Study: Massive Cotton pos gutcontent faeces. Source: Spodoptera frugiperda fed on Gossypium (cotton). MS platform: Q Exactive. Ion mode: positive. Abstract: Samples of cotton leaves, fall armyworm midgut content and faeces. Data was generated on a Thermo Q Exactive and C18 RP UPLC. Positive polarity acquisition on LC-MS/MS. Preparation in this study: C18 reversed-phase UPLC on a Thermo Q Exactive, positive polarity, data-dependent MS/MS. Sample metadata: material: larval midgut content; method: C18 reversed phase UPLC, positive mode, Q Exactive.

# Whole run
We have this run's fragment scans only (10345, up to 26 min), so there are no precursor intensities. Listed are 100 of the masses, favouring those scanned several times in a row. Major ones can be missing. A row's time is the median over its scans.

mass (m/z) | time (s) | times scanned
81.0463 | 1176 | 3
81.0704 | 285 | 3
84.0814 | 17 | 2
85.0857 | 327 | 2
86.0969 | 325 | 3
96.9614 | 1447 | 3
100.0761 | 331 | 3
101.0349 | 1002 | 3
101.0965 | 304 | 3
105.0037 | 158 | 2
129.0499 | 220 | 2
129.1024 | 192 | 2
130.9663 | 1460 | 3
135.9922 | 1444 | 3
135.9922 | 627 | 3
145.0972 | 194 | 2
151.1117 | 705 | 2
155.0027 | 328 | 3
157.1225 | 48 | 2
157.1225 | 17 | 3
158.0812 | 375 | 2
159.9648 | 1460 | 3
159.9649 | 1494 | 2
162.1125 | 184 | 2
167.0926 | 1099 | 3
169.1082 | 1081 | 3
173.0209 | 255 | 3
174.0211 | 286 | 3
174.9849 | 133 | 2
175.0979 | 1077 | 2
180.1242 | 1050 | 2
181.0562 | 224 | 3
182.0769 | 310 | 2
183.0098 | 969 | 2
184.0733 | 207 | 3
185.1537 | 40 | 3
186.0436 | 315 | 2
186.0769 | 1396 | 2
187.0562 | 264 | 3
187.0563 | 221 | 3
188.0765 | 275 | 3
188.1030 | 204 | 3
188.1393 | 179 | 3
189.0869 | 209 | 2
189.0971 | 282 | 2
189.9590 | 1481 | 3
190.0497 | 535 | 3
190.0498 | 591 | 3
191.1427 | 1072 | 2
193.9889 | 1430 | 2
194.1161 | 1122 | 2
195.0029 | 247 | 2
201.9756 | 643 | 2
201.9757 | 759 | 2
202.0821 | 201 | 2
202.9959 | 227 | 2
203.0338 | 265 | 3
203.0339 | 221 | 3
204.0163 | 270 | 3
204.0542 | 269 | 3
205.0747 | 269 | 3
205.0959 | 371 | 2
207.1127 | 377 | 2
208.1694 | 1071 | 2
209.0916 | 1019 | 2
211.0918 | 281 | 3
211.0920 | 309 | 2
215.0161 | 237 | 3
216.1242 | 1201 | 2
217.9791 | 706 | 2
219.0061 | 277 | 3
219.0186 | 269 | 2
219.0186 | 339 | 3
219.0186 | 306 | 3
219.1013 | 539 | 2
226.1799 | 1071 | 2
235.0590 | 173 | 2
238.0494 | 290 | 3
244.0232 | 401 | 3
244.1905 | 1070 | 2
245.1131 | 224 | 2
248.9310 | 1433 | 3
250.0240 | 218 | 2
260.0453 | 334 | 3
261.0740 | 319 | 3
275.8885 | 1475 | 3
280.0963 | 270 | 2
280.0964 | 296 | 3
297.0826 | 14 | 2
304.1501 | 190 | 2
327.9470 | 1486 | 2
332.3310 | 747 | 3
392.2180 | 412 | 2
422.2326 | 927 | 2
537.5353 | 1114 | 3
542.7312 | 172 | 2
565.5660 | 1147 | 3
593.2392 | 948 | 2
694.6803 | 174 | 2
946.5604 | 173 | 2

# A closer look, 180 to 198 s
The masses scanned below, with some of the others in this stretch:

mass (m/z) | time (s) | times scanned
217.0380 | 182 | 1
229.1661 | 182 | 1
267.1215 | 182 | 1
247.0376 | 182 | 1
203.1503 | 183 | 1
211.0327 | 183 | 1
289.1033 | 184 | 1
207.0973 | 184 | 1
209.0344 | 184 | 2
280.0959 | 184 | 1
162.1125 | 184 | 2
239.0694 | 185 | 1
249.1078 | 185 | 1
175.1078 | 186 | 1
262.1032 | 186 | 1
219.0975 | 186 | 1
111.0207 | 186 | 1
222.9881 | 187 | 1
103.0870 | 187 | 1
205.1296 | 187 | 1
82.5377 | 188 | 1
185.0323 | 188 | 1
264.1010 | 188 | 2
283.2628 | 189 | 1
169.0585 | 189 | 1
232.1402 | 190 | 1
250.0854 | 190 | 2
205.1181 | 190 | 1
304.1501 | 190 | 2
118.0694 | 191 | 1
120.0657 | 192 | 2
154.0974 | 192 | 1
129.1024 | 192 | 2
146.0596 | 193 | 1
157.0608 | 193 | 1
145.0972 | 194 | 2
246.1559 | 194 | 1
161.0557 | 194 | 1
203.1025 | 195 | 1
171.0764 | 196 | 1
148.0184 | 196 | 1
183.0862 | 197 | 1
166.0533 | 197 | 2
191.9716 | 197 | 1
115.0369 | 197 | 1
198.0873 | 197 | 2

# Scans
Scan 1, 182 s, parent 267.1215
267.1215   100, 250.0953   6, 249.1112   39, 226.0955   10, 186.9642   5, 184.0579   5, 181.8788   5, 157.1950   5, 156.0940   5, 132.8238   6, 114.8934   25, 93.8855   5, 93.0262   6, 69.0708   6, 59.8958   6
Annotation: Composition C10H20KN4O2+; not identified further. Another ion of the same compound would help confirm this.

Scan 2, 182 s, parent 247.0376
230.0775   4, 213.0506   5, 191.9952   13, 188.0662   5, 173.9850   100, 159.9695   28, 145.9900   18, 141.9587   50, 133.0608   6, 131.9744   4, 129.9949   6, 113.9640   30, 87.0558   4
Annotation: Likely inorganic or metal-containing ion.

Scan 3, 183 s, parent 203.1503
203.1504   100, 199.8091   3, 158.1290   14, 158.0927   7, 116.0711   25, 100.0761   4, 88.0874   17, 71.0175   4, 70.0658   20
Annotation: [M+H]+ of C8H18N4O2; best candidate, uncertain: Symmetric dimethylarginine, CN=C(NC)NCCCC(N)C(=O)O. Class: Carboxylic acids and derivatives.
Ranked candidates for C8H18N4O2 [M+H]+: Symmetric dimethylarginine, CN=C(NC)NCCCC(N)C(=O)O (0.52) | N,N-dimethylarginine, [H]N=C(NCCCC(N)C(=O)O)N(C)C (0.12) | something else (0.36)

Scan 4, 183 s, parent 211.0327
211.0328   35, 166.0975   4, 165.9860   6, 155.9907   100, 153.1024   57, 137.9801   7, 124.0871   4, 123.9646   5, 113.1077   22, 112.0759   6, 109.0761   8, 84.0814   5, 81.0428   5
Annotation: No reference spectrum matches. No confident formula.

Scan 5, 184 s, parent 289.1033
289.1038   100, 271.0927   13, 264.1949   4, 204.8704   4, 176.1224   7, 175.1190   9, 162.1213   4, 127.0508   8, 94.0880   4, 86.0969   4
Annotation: Composition C10H19KN4NaO2+; not identified further. Another ion of the same compound would help confirm this.

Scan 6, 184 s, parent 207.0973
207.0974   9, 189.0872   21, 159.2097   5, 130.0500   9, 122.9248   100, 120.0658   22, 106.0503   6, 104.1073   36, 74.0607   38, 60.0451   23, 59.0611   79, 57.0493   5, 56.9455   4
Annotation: Likely formula C7H14N2O5 ([M+H]+, ion C7H15N2O5+). Class: Carboxylic acids and derivatives.
Ranked candidates for C7H14N2O5 [M+H]+: Serinylthreonine, CC(O)C(NC(=O)C(N)CO)C(=O)O (0.30) | something else (0.70)

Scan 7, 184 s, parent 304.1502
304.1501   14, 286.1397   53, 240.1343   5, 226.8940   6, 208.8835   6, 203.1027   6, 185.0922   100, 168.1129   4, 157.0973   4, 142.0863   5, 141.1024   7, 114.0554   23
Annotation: Likely Nicotianamine, NC(CCNC(CCN1CCC1C(=O)O)C(=O)O)C(=O)O (C12H21N3O6, [M+H]+). Class: Carboxylic acids and derivatives.
Ranked candidates for C12H21N3O6 [M+H]+: Nicotianamine, NC(CCNC(CCN1CCC1C(=O)O)C(=O)O)C(=O)O (0.75) | something else (0.25)

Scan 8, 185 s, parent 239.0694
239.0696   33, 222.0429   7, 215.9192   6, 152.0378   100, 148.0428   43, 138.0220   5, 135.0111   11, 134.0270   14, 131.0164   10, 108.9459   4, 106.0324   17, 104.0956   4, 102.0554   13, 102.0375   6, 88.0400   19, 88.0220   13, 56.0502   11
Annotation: Likely Cystathionine sulfoxide, NC(CC[S+]([O-])CC(N)C(=O)O)C(=O)O (C7H14N2O5S, [M+H]+).
Ranked candidates for C7H14N2O5S [M+H]+: Cystathionine sulfoxide, NC(CC[S+]([O-])CC(N)C(=O)O)C(=O)O (0.71) | something else (0.29)

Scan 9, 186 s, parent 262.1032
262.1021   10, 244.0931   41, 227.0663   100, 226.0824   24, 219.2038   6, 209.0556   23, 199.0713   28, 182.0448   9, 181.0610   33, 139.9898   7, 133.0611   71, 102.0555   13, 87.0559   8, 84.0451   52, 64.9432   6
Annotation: [M+H]+ of C9H15N3O6; a weak lead is glu-asn, NC(=O)CC(NC(=O)C(N)CCC(=O)O)C(=O)O or something close to it. Class: Carboxylic acids and derivatives.

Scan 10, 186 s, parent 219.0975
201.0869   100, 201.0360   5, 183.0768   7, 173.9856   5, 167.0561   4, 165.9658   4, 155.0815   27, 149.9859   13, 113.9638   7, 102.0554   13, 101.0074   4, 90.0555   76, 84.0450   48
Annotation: [M+H]+ of C8H14N2O5; a weak lead is r-glutamyl alanine, CC(NC(=O)C(N)CCC(=O)O)C(=O)O or something close to it. Class: Carboxylic acids and derivatives.

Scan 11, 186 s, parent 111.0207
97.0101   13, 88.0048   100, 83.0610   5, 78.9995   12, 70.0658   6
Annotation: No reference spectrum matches. No confident formula.

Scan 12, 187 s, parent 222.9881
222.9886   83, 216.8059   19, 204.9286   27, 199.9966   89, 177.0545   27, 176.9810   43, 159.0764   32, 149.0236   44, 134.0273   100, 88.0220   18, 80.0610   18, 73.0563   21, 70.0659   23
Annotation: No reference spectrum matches. No confident formula.

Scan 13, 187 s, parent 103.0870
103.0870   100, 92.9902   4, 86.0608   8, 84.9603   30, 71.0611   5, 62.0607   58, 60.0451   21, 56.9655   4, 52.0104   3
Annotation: Tentative composition C4H11N2O+. A better scan would help confirm this.

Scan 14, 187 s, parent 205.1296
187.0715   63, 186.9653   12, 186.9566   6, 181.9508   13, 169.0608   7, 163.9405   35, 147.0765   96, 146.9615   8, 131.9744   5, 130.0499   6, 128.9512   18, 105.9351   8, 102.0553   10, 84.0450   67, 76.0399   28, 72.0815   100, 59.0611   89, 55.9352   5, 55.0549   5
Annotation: Tentative composition C7H17N4O3+.

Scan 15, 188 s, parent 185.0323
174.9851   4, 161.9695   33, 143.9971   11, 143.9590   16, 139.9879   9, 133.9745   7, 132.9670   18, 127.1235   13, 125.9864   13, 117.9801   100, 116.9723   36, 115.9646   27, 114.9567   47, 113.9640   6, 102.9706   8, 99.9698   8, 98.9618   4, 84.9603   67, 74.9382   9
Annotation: Composition C5H10KN2O3+; not identified further. Another ion of the same compound would help confirm this.

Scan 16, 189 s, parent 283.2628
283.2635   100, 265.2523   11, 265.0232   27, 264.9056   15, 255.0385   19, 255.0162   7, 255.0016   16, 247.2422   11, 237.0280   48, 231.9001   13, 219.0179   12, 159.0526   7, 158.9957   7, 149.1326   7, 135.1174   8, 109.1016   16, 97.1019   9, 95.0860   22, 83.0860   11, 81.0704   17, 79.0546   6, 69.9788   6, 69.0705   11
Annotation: Tentative composition C18H35O2+.

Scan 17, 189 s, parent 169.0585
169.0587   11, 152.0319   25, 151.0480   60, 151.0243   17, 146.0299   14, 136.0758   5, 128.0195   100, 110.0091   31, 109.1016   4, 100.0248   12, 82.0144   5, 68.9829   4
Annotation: [M+Na]+ of C5H10N2O3; a weak lead is Glutamine, NC(=O)CCC(N)C(=O)O or something close to it.
Ranked candidates for C5H10N2O3 [M+Na]+: Glutamine, NC(=O)CCC(N)C(=O)O (0.37) | Isoglutamine, NC(=O)C(N)CCC(=O)O (0.04) | something else (0.59)

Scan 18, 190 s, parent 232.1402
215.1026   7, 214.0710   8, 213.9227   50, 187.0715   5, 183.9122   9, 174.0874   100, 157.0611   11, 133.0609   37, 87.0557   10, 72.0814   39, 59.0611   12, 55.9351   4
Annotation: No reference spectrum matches. No confident formula. Small ions: 174.0874 C6H12N3O3+, 157.0611 C6H9N2O3+, 87.0557 C3H7N2O+, 59.0611 C2H7N2+.

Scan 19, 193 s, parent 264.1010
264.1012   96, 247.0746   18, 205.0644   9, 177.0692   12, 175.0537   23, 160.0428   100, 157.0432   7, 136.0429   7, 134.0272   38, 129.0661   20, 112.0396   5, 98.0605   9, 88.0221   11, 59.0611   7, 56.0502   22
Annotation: Likely formula C9H17N3O4S ([M+H]+, ion C9H18N3O4S+). Class: Carboxylic acids and derivatives.

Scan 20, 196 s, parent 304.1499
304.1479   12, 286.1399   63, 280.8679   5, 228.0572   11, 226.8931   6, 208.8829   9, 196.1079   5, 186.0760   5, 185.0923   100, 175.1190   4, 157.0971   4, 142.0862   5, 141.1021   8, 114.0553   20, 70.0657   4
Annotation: Likely Nicotianamine, NC(CCNC(CCN1CCC1C(=O)O)C(=O)O)C(=O)O (C12H21N3O6, [M+H]+). Class: Carboxylic acids and derivatives.
Ranked candidates for C12H21N3O6 [M+H]+: Nicotianamine, NC(CCNC(CCN1CCC1C(=O)O)C(=O)O)C(=O)O (0.73) | something else (0.27)

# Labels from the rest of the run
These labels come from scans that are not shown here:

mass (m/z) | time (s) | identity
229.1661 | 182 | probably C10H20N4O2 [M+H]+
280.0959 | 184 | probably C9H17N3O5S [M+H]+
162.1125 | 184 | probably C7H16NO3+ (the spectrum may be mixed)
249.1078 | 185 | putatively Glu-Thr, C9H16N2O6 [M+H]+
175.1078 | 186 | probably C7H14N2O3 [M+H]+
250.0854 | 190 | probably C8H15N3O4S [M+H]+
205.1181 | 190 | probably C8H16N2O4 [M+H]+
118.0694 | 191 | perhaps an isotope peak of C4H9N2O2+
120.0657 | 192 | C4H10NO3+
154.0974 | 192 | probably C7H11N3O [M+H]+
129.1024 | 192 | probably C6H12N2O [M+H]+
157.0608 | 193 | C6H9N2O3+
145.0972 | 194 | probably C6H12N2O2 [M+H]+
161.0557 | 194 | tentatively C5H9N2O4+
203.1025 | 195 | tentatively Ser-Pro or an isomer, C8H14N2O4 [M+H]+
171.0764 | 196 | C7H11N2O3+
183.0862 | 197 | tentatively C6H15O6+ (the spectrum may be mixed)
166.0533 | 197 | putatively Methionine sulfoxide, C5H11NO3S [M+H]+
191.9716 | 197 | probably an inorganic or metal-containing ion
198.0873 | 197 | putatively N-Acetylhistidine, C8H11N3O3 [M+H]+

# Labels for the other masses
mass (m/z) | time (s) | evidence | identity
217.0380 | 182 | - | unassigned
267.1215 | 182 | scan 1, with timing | probably [M+K]+ of the molecule that gives 229.1661 (C10H20N4O2)
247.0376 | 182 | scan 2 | probably an inorganic or metal-containing ion
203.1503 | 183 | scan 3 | tentatively Symmetric dimethylarginine, C8H18N4O2 [M+H]+
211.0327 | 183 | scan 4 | unassigned
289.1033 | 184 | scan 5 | probably C10H19KN4NaO2+
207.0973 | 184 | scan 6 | probably C7H14N2O5 [M+H]+
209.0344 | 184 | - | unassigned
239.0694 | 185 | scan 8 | likely Cystathionine sulfoxide, C7H14N2O5S [M+H]+
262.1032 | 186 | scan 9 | tentatively glu-asn or an isomer, C9H15N3O6 [M+H]+
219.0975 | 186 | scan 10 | tentatively r-glutamyl alanine or an isomer, C8H14N2O5 [M+H]+
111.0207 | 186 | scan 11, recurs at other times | unassigned (perhaps background, or a peak's tail)
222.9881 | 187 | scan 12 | unassigned
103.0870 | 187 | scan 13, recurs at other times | tentatively C4H11N2O+ (perhaps background, or a peak's tail)
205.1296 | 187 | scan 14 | tentatively C7H17N4O3+
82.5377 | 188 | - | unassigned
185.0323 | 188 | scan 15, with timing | probably [M+K]+ of the molecule that gives 169.0585 (tentatively Glutamine or an isomer)
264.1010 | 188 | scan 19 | probably C9H17N3O4S [M+H]+
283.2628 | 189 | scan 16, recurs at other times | tentatively C18H35O2+ (perhaps background, or a peak's tail)
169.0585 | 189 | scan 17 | tentatively Glutamine or an isomer, C5H10N2O3 [M+Na]+
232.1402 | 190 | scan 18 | unassigned
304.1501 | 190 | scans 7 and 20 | likely Nicotianamine, C12H21N3O6 [M+H]+
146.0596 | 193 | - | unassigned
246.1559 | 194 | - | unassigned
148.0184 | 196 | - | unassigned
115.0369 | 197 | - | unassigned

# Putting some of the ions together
- At 182 s, 2 masses probably come from one molecule, C10H20N4O2: 229.1661 [M+H]+ and 267.1215 [M+K]+.
- At 189 s, 2 masses probably come from one molecule, tentatively Glutamine or an isomer (C5H10N2O3): 169.0585 [M+Na]+ and 185.0323 [M+K]+.